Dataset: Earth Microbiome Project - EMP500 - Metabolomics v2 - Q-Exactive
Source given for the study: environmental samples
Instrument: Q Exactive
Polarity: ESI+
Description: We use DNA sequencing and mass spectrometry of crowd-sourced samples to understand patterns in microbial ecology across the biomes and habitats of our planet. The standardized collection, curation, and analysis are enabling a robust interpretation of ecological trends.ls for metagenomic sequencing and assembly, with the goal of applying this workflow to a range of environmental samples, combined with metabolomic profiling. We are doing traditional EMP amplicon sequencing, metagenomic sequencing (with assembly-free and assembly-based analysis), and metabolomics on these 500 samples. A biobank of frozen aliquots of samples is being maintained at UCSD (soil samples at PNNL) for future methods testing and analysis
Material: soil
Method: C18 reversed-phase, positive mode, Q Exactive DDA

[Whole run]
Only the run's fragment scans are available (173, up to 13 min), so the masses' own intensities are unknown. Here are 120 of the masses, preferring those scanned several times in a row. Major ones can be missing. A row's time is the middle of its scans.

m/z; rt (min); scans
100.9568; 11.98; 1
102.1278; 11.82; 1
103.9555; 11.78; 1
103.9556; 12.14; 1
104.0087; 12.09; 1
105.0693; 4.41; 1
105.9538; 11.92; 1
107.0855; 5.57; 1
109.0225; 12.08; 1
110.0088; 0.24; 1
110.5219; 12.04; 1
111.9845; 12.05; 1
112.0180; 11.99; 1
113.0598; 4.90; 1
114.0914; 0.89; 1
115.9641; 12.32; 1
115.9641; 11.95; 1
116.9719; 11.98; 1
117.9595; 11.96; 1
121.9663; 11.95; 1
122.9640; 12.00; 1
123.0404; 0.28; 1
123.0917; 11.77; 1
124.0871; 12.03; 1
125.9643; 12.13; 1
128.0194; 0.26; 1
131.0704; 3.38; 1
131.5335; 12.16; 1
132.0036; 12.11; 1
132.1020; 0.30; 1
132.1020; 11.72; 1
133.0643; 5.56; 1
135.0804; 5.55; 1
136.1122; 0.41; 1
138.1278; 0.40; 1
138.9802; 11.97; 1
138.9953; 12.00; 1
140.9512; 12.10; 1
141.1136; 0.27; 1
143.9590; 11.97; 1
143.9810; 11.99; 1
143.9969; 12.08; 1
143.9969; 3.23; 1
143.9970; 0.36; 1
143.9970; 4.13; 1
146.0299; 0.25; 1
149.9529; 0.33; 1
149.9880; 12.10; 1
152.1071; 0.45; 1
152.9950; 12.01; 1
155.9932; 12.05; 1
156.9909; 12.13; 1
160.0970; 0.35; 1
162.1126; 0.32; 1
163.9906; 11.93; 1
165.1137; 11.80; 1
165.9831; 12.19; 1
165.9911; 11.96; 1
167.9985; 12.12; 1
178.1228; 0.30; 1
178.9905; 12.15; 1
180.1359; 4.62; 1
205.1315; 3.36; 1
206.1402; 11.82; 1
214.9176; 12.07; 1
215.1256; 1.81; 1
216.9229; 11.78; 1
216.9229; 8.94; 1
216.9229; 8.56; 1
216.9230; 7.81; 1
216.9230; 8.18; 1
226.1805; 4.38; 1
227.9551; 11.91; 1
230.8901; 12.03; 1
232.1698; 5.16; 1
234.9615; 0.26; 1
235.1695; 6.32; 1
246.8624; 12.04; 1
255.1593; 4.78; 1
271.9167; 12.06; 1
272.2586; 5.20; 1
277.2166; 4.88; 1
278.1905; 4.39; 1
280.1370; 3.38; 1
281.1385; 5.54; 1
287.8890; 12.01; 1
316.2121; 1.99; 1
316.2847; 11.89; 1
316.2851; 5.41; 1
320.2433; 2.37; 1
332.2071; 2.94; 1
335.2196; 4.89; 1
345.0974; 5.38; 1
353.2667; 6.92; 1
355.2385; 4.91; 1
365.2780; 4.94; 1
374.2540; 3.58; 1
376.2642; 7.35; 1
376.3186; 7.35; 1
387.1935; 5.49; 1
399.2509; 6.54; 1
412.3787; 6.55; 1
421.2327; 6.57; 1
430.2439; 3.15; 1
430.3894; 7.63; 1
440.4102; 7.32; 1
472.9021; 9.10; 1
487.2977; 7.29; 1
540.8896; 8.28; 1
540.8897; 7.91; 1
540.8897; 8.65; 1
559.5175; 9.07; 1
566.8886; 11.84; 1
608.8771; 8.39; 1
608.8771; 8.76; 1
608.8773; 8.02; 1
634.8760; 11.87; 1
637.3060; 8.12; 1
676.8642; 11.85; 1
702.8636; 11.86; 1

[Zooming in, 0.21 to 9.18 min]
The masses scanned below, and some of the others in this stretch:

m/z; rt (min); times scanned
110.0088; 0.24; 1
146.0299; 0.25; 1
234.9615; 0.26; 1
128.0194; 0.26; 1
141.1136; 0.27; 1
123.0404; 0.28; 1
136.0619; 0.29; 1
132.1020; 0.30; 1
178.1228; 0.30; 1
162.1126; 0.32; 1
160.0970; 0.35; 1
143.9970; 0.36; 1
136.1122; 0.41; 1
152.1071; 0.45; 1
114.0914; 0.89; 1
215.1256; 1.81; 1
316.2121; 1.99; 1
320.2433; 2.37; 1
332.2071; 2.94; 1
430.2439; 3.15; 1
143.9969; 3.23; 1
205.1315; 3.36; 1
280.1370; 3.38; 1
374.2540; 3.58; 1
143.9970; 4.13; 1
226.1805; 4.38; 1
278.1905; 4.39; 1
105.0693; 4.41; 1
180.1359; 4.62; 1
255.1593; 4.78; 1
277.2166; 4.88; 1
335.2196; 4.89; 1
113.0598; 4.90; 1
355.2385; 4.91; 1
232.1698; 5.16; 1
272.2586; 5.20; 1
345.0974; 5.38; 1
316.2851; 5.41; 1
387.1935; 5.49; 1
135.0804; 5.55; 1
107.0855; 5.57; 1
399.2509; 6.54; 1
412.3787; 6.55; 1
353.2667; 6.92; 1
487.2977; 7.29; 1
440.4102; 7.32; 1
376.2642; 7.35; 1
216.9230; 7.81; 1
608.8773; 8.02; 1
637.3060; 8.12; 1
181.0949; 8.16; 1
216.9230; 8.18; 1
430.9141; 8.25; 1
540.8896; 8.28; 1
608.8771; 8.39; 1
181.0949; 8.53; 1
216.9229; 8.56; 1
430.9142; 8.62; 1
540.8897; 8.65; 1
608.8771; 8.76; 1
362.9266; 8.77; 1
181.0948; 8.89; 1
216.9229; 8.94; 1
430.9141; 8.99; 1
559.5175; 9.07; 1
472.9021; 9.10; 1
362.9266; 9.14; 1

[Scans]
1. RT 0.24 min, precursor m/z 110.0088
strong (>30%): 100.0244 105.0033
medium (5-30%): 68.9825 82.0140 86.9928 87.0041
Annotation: Probably not a sample metabolite as such: magnesium adduct ion, MgC3H4NO2+. (p = 0.97)

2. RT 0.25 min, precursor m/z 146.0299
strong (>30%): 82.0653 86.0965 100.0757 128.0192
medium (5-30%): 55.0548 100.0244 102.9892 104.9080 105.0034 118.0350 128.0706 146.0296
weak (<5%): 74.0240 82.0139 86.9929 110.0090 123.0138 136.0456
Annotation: Probably not a sample metabolite as such: magnesium adduct ion, MgC3H8NO4+. A better scan would help confirm this. (p = 0.94)

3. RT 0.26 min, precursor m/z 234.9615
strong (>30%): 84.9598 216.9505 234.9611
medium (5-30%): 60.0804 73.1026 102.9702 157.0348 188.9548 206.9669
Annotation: Likely inorganic or metal-containing ion. (p = 0.80)

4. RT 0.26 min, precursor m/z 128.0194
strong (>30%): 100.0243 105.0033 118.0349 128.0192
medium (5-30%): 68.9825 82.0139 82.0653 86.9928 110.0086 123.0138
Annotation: Probably not a sample metabolite as such: magnesium adduct ion, MgC3H6NO3+. (p = 0.73)

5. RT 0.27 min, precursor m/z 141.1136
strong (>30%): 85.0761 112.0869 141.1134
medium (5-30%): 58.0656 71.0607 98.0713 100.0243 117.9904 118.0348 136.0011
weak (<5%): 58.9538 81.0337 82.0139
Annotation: Tentatively Methenamine, C1N2CN3CN1CN(C2)C3 (C6H12N4, [M+H]+). (p = 0.59).
Ranked candidates for C6H12N4 [M+H]+:
  Methenamine, C1N2CN3CN1CN(C2)C3: 0.59
  1,3,5,7-tetrazatricyclo[5.1.1.13,5]decane, C1N2CN1CN1CN(C1)C2: 0.19
  none of these: 0.22
Peak formulas, by exact mass:
  58.0656: C3H8N+
  71.0607: C3H7N2+
  85.0761: C4H9N2+
  98.0713: C4H8N3+
  112.0869: C5H10N3+
  141.1134: C6H13N4+ precursor

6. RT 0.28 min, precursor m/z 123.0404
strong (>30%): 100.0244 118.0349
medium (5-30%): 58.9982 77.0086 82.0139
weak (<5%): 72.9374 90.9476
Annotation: Probably not a sample metabolite as such: magnesium adduct ion, MgC4H7N2O+. (p = 0.92)

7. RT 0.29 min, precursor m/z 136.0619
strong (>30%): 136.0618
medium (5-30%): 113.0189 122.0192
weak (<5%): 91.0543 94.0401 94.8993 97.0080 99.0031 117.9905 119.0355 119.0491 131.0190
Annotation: Ion formula C5H6N5+; adduct and structure open.

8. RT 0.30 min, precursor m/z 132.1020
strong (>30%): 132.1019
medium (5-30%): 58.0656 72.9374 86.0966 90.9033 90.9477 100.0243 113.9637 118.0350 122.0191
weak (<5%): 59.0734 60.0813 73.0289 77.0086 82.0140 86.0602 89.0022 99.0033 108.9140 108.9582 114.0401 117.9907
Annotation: Ion formula C6H14NO2+; adduct and structure open. A better scan would help confirm this.

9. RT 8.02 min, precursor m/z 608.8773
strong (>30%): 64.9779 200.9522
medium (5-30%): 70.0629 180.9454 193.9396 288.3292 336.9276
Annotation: Likely inorganic or metal-containing ion. (p = 0.80)

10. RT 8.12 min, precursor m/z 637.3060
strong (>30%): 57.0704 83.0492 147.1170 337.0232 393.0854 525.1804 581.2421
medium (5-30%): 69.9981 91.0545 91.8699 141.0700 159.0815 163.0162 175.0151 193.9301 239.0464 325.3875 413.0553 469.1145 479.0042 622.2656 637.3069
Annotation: Tentatively CC(C)(C)c1ccc(OP2(=O)OCC3(CO2)COP(=O)(Oc2ccc(C(C)(C)C)cc2C(C)(C)C)OC3)c(C(C)(C)C)c1 (C33H50O8P2, [M+H]+). (p = 0.63).
Ranked candidates for C33H50O8P2 [M+H]+:
  CC(C)(C)c1ccc(OP2(=O)OCC3(CO2)COP(=O)(Oc2ccc(C(C)(C)C)cc2C(C)(C)C)OC3)c(C(C)(C)C)c1: 0.63
  none of these: 0.37
Peak formulas, by exact mass:
  57.0704: C4H9+
  83.0492: C5H7O+
  91.0545: C7H7+
  141.0700: C11H9+
  147.1170: C11H15+
  163.0162: C5H8O4P+
  175.0151: C6H8O4P+
  239.0464: C11H12O4P+
  337.0232: C11H15O8P2+
  393.0854: C15H23O8P2+
  413.0553: C17H19O8P2+
  525.1804: C25H35O8P2+
  581.2421: C29H43O8P2+
  637.3069: C33H51O8P2+ precursor

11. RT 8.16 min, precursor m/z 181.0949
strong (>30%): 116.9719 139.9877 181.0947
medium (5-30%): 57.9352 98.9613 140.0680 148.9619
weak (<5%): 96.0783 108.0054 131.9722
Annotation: Best ion formula, uncertain: C7H14N2NaO2+. Some main peaks are unassigned, so the spectrum may be mixed.

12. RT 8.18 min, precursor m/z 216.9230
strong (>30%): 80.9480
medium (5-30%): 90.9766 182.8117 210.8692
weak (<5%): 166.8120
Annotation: Likely inorganic or metal-containing ion. (p = 0.65)

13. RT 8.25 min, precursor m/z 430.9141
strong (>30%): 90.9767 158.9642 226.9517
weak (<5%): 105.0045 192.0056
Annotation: Likely salt cluster ion. (p = 0.84)

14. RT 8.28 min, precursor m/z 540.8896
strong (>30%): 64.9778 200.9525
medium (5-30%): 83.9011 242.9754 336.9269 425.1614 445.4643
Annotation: Likely inorganic or metal-containing ion. (p = 0.80)

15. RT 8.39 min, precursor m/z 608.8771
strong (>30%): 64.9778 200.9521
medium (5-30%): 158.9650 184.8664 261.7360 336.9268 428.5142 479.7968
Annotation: Likely inorganic or metal-containing ion. (p = 0.80)

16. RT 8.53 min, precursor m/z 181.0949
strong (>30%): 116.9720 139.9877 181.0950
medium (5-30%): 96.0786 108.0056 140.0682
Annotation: Best ion formula, uncertain: C7H14N2NaO2+. Some main peaks are unassigned, so the spectrum may be mixed.

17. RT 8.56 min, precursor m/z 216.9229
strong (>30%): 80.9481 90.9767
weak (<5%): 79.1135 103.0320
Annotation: Likely inorganic or metal-containing ion. (p = 0.65)

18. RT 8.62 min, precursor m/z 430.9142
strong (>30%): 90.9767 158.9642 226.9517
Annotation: Likely salt cluster ion. (p = 0.84)

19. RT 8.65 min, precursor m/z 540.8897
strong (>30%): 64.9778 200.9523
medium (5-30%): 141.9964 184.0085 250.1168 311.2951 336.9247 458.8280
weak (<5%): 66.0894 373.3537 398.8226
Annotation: Likely inorganic or metal-containing ion. (p = 0.80)

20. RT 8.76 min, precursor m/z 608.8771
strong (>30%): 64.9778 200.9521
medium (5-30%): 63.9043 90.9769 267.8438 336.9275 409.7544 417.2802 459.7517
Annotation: Likely inorganic or metal-containing ion. (p = 0.80)

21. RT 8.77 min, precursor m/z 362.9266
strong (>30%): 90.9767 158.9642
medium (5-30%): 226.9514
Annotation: Likely salt cluster ion. (p = 0.94)

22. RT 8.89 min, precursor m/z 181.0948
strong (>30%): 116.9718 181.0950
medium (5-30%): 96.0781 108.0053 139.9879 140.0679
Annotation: Best ion formula, uncertain: C7H14N2NaO2+.

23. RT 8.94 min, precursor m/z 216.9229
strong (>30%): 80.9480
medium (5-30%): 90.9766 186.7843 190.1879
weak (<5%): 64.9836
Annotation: Likely inorganic or metal-containing ion. (p = 0.65)

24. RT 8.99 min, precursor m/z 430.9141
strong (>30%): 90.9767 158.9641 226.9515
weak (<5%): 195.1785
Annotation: Likely salt cluster ion. (p = 0.84)

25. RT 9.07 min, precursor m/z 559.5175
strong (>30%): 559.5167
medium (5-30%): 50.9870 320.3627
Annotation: Ion formula C34H68N2NaO2+; adduct and structure open. Another ion of the same compound would help confirm this.

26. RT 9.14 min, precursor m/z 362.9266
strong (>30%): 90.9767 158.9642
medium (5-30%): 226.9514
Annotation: Likely salt cluster ion. (p = 0.94)

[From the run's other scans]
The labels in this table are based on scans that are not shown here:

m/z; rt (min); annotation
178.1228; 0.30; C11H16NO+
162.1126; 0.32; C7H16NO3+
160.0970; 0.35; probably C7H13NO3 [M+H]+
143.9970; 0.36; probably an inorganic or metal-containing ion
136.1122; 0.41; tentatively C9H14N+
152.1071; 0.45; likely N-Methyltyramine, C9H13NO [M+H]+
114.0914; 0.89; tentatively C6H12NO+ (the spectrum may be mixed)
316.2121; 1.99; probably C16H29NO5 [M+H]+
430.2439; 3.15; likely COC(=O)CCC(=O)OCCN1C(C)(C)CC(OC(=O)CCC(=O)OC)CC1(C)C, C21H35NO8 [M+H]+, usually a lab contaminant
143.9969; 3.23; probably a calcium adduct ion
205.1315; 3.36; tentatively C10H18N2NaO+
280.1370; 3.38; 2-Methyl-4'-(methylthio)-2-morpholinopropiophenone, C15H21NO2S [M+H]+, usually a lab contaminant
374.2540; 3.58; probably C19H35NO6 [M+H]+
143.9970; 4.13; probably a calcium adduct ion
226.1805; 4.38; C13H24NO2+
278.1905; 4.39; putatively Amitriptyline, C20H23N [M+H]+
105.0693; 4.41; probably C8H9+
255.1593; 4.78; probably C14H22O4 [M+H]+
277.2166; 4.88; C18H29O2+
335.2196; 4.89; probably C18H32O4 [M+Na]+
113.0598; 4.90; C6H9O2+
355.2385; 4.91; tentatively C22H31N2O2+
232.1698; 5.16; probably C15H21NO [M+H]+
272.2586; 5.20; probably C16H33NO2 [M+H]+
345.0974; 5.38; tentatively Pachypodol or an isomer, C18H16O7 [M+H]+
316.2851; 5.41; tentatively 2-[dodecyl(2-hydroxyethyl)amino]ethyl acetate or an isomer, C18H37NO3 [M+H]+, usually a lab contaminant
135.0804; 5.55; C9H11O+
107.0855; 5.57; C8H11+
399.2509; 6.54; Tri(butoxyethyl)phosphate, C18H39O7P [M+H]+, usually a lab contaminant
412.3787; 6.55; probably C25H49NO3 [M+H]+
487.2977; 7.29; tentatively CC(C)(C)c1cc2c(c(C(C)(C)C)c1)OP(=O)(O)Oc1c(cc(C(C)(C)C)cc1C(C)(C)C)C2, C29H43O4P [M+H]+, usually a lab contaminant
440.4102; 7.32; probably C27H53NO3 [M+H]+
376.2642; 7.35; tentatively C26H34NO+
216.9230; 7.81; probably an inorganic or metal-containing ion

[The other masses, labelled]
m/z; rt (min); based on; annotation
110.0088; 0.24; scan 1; probably a magnesium adduct ion
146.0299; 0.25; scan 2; probably a magnesium adduct ion
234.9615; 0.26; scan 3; probably an inorganic or metal-containing ion
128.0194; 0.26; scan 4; probably a magnesium adduct ion
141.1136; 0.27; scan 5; tentatively Methenamine, C6H12N4 [M+H]+, usually a lab contaminant
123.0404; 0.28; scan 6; probably a magnesium adduct ion
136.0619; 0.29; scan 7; probably C5H6N5+
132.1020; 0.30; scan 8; probably C6H14NO2+
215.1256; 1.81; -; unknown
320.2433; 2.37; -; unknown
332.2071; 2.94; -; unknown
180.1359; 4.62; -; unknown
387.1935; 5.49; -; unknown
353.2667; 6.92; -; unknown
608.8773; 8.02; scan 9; probably an inorganic or metal-containing ion
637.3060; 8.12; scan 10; tentatively CC(C)(C)c1ccc(OP2(=O)OCC3(CO2)COP(=O)(Oc2ccc(C(C)(C)C)cc2C(C)(C)C)OC3)c(C(C)(C)C)c1, C33H50O8P2 [M+H]+, usually a lab contaminant
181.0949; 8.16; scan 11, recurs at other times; tentatively C7H14N2NaO2+ (the spectrum may be mixed) (perhaps background, or a peak's tail)
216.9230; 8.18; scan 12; probably an inorganic or metal-containing ion
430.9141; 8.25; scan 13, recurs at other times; probably a salt cluster ion (perhaps background, or a peak's tail)
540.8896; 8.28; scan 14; probably an inorganic or metal-containing ion
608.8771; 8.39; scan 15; probably an inorganic or metal-containing ion
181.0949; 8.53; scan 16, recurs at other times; tentatively C7H14N2NaO2+ (the spectrum may be mixed) (perhaps background, or a peak's tail)
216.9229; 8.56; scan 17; probably an inorganic or metal-containing ion
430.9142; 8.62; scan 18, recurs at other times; probably a salt cluster ion (perhaps background, or a peak's tail)
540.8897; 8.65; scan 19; probably an inorganic or metal-containing ion
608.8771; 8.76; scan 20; probably an inorganic or metal-containing ion
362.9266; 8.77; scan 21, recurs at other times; probably a salt cluster ion (perhaps background, or a peak's tail)
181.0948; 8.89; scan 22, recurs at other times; tentatively C7H14N2NaO2+ (perhaps background, or a peak's tail)
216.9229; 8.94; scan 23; probably an inorganic or metal-containing ion
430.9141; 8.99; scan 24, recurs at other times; probably a salt cluster ion (perhaps background, or a peak's tail)
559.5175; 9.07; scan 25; probably C34H68N2NaO2+
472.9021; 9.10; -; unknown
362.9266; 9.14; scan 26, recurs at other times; probably a salt cluster ion (perhaps background, or a peak's tail)